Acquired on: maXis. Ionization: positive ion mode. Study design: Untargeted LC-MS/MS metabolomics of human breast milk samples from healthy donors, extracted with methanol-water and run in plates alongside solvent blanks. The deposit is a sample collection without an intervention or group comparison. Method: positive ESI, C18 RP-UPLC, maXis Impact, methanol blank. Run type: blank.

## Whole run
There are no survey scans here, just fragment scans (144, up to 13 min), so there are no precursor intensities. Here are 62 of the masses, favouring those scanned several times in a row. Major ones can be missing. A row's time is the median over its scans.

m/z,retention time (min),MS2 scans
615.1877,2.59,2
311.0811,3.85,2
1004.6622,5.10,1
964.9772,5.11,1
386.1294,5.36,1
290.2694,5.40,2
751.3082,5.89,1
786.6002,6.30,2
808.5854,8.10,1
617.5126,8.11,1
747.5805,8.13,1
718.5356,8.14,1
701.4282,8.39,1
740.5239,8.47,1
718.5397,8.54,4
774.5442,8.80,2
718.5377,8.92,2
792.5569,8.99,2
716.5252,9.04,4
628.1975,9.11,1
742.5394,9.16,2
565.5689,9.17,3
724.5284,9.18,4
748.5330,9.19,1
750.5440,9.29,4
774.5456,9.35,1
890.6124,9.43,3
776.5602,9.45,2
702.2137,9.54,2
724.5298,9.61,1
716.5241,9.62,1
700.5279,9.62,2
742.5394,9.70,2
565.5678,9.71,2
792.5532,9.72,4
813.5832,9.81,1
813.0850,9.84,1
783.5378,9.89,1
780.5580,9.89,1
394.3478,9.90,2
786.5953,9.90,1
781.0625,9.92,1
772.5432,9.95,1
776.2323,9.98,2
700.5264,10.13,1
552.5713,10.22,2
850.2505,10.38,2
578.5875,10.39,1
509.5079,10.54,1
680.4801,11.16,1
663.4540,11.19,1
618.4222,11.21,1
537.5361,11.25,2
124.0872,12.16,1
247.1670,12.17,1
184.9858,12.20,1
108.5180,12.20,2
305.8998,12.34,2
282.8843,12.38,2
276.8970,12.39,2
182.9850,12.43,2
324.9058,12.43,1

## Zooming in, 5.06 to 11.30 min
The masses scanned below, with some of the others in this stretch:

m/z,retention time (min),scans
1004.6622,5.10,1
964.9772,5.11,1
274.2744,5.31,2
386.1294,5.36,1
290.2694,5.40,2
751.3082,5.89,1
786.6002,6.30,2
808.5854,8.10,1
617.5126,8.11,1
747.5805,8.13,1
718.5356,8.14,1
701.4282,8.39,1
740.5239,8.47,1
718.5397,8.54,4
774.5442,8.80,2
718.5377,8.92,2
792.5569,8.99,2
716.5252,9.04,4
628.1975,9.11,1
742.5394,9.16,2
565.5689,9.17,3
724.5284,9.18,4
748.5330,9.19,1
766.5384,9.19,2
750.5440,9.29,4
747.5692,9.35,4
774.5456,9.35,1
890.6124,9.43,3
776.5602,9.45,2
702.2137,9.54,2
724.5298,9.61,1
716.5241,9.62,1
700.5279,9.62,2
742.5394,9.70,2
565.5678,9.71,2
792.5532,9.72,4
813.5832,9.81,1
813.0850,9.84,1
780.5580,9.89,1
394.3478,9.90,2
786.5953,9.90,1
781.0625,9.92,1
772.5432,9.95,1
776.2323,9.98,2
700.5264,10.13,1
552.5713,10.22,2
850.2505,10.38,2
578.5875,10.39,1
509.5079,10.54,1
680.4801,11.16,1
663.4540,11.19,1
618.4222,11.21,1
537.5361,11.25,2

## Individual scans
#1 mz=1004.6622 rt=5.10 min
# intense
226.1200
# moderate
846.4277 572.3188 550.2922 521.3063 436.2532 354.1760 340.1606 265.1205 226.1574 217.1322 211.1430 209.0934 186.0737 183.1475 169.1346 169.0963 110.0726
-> Tentatively Surfactin B, CC(C)CCCCCCCCC1CC(=O)NC(CCC(=O)O)C(=O)NC(CC(C)C)C(=O)NC(CC(C)C)C(=O)NC(C(C)C)C(=O)NC(CC(=O)O)C(=O)NC(CC(C)C)C(=O)NC(CC(C)C)C(=O)O1 or a related isomer (C52H91N7O13, [M+H-H2O]+). (p = 0.56).
Peak formulas, by exact mass: 169.0963 C8H13N2O2+ | 217.1322 C11H15N5+• | 226.1200 C12H18O4+• | 265.1205 C14H13N6+

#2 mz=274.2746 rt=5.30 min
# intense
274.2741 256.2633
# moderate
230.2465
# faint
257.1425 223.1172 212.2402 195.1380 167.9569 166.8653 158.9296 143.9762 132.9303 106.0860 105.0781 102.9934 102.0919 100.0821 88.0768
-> The ion is C16H36NO2+. (p = 0.93).
Possible structures (probability): Palmitic acid, CCCCCCCCCCCCCCCC(=O)O as [M+NH4]+ 28% | Lauryldiethanolamine, CCCCCCCCCCCCN(CCO)CCO as [M+H]+ 10% | none of these 62%
Peak formulas, by exact mass: 102.0919 C5H12NO+ | 106.0860 C4H12NO2+ | 256.2633 C16H34NO+ loss of H2O | 274.2741 C16H36NO2+ precursor

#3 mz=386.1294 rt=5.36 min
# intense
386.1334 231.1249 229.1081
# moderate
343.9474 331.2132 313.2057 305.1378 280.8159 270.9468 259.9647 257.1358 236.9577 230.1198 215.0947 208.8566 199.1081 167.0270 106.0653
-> Ion C18H20N5O3S+, likely [M+H]+ of C18H19N5O3S; structure open. A better scan would help confirm this. (p = 0.85).
Peak formulas, by exact mass: 106.0653 C7H8N+ | 167.0270 C7H7N2OS+ | 199.1081 C9H15N2O3+ | 229.1081 C12H13N4O+ | 231.1249 C12H15N4O+

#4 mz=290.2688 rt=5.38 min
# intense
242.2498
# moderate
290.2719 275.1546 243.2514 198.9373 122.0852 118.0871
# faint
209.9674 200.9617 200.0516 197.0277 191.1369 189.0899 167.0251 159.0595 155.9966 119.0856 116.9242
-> Best ion formula, uncertain: C16H36NO3+. A better scan would help confirm this.

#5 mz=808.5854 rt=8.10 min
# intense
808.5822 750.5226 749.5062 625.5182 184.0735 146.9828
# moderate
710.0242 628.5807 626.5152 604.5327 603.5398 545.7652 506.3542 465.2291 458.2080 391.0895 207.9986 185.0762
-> Likely the lipid PC 38:5 (C46H82NO8P, [M+H]+). (p = 0.76).
Peak formulas, by exact mass: 506.3542 C30H51O4P+• | 603.5398 C42H69NO+• | 604.5327 C38H70NO4+ | 750.5226 C43H75O8P+• | 808.5822 C46H83NO8P+ precursor

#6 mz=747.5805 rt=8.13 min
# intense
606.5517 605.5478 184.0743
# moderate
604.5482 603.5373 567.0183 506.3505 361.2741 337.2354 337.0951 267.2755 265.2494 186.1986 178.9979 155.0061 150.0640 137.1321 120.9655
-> Low-mass fragments fit 137.1321 C10H17+.

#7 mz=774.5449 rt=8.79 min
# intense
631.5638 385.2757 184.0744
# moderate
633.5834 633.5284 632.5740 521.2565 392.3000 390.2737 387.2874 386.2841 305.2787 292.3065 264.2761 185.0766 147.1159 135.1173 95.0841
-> The ion is C45H77NO7P+.

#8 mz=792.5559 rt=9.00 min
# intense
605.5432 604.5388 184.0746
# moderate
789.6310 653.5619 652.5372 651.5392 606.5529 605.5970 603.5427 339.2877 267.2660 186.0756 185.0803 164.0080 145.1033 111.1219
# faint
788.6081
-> Best ion formula, uncertain: C45H79NO8P+.

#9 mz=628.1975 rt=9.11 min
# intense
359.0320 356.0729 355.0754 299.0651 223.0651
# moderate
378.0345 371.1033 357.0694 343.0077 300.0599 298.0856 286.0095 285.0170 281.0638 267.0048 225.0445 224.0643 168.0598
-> Likely siloxane background ion. (p = 0.95)

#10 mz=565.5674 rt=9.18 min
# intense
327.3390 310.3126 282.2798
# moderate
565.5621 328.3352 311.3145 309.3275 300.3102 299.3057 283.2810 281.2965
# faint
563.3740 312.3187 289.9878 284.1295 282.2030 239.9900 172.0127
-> The ion is C36H73N2O2+. A better scan would help confirm this.

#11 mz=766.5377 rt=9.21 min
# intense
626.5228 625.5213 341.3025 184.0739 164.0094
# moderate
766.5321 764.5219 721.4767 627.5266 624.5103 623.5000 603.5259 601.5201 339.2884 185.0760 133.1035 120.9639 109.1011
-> Best ion formula, uncertain: C43H77NO8P+. (p = 0.70).
Peak formulas, by exact mass: 109.1011 C8H13+ | 339.2884 C21H39O3+ | 601.5201 C39H69O4+ | 624.5103 C37H71NO4P+ | 625.5213 C41H69O4+ | 721.4767 C41H70O8P+ loss of C2H7N | 766.5321 C43H77NO8P+ precursor

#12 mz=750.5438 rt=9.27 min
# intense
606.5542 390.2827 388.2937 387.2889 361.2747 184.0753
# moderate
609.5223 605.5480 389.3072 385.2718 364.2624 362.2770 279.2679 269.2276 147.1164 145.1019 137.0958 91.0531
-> The ion is C43H77NO7P+. (p = 0.99). Likely class: Glycerophospholipids.
Peak formulas, by exact mass: 137.0958 C9H13O+ | 145.1019 C11H13+ | 147.1164 C11H15+ | 269.2276 C20H29+ | 279.2679 C19H35O+ | 361.2747 C23H37O3+ | 387.2889 C25H39O3+ | 605.5480 C39H73O4+

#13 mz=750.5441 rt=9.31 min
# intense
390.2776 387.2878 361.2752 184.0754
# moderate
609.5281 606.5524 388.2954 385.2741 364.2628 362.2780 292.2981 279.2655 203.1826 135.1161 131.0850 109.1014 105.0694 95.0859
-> The ion is C43H77NO7P+. (p = 0.99). Likely class: Glycerophospholipids.
Peak formulas, by exact mass: 95.0859 C7H11+ | 105.0694 C8H9+ | 109.1014 C8H13+ | 131.0850 C10H11+ | 135.1161 C10H15+ | 361.2752 C23H37O3+ | 385.2741 C25H37O3+ | 387.2878 C25H39O3+ | 388.2954 C21H43NO3P+

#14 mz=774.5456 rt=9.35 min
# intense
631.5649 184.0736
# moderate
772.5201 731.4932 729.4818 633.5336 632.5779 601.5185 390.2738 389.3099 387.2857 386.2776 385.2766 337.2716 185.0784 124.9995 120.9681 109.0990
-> Best ion formula, uncertain: C45H77NO7P+. A better scan would help confirm this. (p = 0.58).
Peak formulas, by exact mass: 120.9681 C2H2O4P+ | 124.9995 C2H6O4P+ | 385.2766 C28H35N+• | 601.5185 C39H69O4+ | 631.5649 C41H75O4+ | 632.5779 C44H74NO+ | 729.4818 C43H70O7P+ loss of C2H7N

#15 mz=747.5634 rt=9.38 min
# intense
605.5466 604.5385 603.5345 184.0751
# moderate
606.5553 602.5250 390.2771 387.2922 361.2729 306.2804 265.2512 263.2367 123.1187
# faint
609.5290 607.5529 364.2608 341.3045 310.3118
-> Ranked ion formulas (unconfirmed): C40H80N2O8P+, score 0.35.

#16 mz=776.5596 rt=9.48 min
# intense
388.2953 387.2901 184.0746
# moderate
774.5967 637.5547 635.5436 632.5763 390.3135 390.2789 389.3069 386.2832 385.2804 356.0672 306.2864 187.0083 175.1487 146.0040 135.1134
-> The ion is C45H79NO7P+. (p = 0.99). Likely class: Glycerophospholipids.
Peak formulas, by exact mass: 175.1487 C13H19+ | 387.2901 C25H39O3+ | 390.2789 C27H36NO+ | 632.5763 C44H74NO+ | 637.5547 C43H73O3+

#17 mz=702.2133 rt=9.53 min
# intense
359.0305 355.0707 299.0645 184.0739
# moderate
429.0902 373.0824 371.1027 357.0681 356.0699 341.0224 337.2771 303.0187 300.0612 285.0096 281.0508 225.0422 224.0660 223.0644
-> Likely siloxane background ion. (p = 0.95)

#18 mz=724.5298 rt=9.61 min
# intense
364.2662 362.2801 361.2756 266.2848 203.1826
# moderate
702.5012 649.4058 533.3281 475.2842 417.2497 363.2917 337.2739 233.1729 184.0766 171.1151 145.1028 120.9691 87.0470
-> Ion C41H75NO7P+, likely [M+H]+ of C41H74NO7P; structure open. (p = 0.79). Likely class: Glycerophospholipids.
Peak formulas, by exact mass: 120.9691 C2H2O4P+ | 266.2848 C18H36N+ | 337.2739 C21H37O3+ | 363.2917 C26H37N+• | 475.2842 C24H44O7P+

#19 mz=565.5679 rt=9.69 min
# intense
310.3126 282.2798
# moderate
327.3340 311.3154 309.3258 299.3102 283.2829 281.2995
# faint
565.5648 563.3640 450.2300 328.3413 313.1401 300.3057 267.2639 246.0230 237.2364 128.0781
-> The ion is C36H73N2O2+. A better scan would help confirm this.

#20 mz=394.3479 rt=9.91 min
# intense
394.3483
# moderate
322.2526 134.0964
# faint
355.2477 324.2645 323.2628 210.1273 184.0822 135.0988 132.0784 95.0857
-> Likely DODPA, CC(C)(C)CC(C)(C)c1ccc(Nc2ccc(C(C)(C)CC(C)(C)C)cc2)cc1 (C28H43N, [M+H]+). (p = 0.71). Likely class: Benzene and substituted derivatives.
Possible structures for C28H43N [M+H]+ (probability): DODPA, CC(C)(C)CC(C)(C)c1ccc(Nc2ccc(C(C)(C)CC(C)(C)C)cc2)cc1 71% | CCCCCC(C)(C)c1ccc(Nc2ccc(C(C)(C)CCCCC)cc2)cc1 12% | CCC(C)(C)C(C)(C)c1ccc(Nc2ccc(C(C)(C)C(C)(C)CC)cc2)cc1 4% | none of these 13%
Peak formulas, by exact mass: 134.0964 C9H12N+ | 322.2526 C23H32N+ (piece *C(C)(C)c1ccc(Nc2ccc(C(C)(C)CC(C)(C)C)cc2)cc1) | 394.3483 C28H44N+ precursor

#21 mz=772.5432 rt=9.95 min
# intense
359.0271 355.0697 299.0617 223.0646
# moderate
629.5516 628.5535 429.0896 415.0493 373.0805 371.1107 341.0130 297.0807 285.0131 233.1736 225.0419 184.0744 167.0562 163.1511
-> Likely siloxane background ion. A better scan would help confirm this. (p = 0.93)

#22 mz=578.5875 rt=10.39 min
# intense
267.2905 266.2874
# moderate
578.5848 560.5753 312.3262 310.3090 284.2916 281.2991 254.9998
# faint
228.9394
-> The ion is C38H76NO2+. A better scan would help confirm this. Much of the strong signal is not assigned to this ion.

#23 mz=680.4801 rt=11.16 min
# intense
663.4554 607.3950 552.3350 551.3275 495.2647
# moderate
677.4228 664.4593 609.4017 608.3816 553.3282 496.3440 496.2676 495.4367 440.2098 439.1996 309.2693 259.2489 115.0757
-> Likely Tris(2,4-di-tert-butylphenyl)phosphate, CC(C)(C)c1ccc(OP(=O)(Oc2ccc(C(C)(C)C)cc2C(C)(C)C)Oc2ccc(C(C)(C)C)cc2C(C)(C)C)c(C(C)(C)C)c1 (C42H63O4P, [M+NH4]+). (p = 0.79). Likely class: Organic phosphoric acids and derivatives.
Possible structures for C42H63O4P [M+NH4]+ (probability): Tris(2,4-di-tert-butylphenyl)phosphate, CC(C)(C)c1ccc(OP(=O)(Oc2ccc(C(C)(C)C)cc2C(C)(C)C)Oc2ccc(C(C)(C)C)cc2C(C)(C)C)c(C(C)(C)C)c1 79% | none of these 21%
Peak formulas, by exact mass: 440.2098 C26H33O4P+• | 495.2647 C30H40O4P+ | 551.3275 C34H48O4P+ | 552.3350 C34H49O4P+• | 663.4554 C42H64O4P+ loss of NH3

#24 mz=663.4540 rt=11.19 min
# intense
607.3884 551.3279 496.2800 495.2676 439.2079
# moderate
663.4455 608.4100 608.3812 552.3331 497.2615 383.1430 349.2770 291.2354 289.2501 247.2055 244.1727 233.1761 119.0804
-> Appears at about the same time as scan 23, and the two masses fit one molecule, C42H63O4P, as [M+NH4]+ there and [M+H]+ here. Likely Tris(2,4-di-tert-butylphenyl)phosphate, CC(C)(C)c1ccc(OP(=O)(Oc2ccc(C(C)(C)C)cc2C(C)(C)C)Oc2ccc(C(C)(C)C)cc2C(C)(C)C)c(C(C)(C)C)c1 (C42H63O4P, [M+H]+). (p = 0.79). Likely class: Organic phosphoric acids and derivatives.
Possible structures for C42H63O4P [M+H]+ (probability): Tris(2,4-di-tert-butylphenyl)phosphate, CC(C)(C)c1ccc(OP(=O)(Oc2ccc(C(C)(C)C)cc2C(C)(C)C)Oc2ccc(C(C)(C)C)cc2C(C)(C)C)c(C(C)(C)C)c1 79% | none of these 21%
Peak formulas, by exact mass: 247.2055 C17H27O+ | 495.2676 C30H40O4P+ | 551.3279 C34H48O4P+ | 607.3884 C38H56O4P+ loss of C4H8

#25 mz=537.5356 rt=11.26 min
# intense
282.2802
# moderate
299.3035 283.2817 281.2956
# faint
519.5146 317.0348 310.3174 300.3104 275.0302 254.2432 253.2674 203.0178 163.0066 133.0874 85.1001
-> Tentatively N-[2-(hexadecanoylamino)ethyl]hexadecanamide, CCCCCCCCCCCCCCCC(=O)NCCNC(=O)CCCCCCCCCCCCCCC or a related isomer (C34H68N2O2, [M+H]+). A better scan would help confirm this. (p = 0.70).
Peak formulas, by exact mass: 281.2956 C18H37N2+ | 282.2802 C18H36NO+

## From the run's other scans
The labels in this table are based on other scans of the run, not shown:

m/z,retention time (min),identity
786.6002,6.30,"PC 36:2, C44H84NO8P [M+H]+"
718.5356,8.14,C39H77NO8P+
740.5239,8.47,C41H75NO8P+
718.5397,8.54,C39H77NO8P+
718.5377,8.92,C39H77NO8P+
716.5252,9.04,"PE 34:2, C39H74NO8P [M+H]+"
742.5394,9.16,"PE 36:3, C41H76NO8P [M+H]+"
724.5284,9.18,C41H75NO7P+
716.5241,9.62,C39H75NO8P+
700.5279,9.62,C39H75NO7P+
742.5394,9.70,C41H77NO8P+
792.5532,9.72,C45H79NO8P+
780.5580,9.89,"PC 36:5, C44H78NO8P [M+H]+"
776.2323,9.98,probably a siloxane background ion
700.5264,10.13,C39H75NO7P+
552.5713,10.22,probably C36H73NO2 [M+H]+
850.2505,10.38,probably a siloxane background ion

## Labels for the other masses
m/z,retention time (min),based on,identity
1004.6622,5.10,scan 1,"tentatively Surfactin B or an isomer, C52H91N7O13 [M+H-H2O]+"
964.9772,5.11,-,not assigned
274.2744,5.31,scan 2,C16H36NO2+
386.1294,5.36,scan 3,probably C18H19N5O3S [M+H]+
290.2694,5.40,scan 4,tentatively C16H36NO3+
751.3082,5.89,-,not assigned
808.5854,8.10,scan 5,"likely PC 38:5, C46H82NO8P [M+H]+"
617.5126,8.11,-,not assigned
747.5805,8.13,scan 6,not assigned
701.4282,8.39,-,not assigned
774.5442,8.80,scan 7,probably C45H77NO7P+
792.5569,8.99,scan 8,tentatively C45H79NO8P+
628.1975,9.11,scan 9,probably a siloxane background ion
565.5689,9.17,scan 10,probably C36H73N2O2+
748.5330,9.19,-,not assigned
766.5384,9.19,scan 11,tentatively C43H77NO8P+
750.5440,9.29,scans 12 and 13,C43H77NO7P+
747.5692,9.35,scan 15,not assigned
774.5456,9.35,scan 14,tentatively C45H77NO7P+
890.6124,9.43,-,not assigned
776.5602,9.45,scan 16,C45H79NO7P+
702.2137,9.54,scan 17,probably a siloxane background ion
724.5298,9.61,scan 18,probably C41H74NO7P [M+H]+
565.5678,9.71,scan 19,probably C36H73N2O2+
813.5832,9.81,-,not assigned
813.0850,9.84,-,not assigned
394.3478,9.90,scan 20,"likely DODPA, C28H43N [M+H]+, usually a lab contaminant"
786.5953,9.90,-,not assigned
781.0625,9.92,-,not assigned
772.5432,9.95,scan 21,probably a siloxane background ion
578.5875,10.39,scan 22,probably C38H76NO2+ (the spectrum may be mixed)
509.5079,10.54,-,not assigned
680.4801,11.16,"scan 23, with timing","probably [M+NH4]+ of the molecule that gives 663.4540 (likely Tris(2,4-di-tert-butylphenyl)phosphate), usually a lab contaminant"
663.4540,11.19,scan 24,"likely Tris(2,4-di-tert-butylphenyl)phosphate, C42H63O4P [M+H]+, usually a lab contaminant"
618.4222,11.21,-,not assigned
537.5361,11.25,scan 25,"tentatively N-[2-(hexadecanoylamino)ethyl]hexadecanamide or an isomer, C34H68N2O2 [M+H]+, usually a lab contaminant"

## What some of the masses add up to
- At 11.19 min, 2 masses probably come from one molecule, likely Tris(2,4-di-tert-butylphenyl)phosphate (C42H63O4P), usually a lab contaminant: 663.4540 [M+H]+ and 680.4801 [M+NH4]+.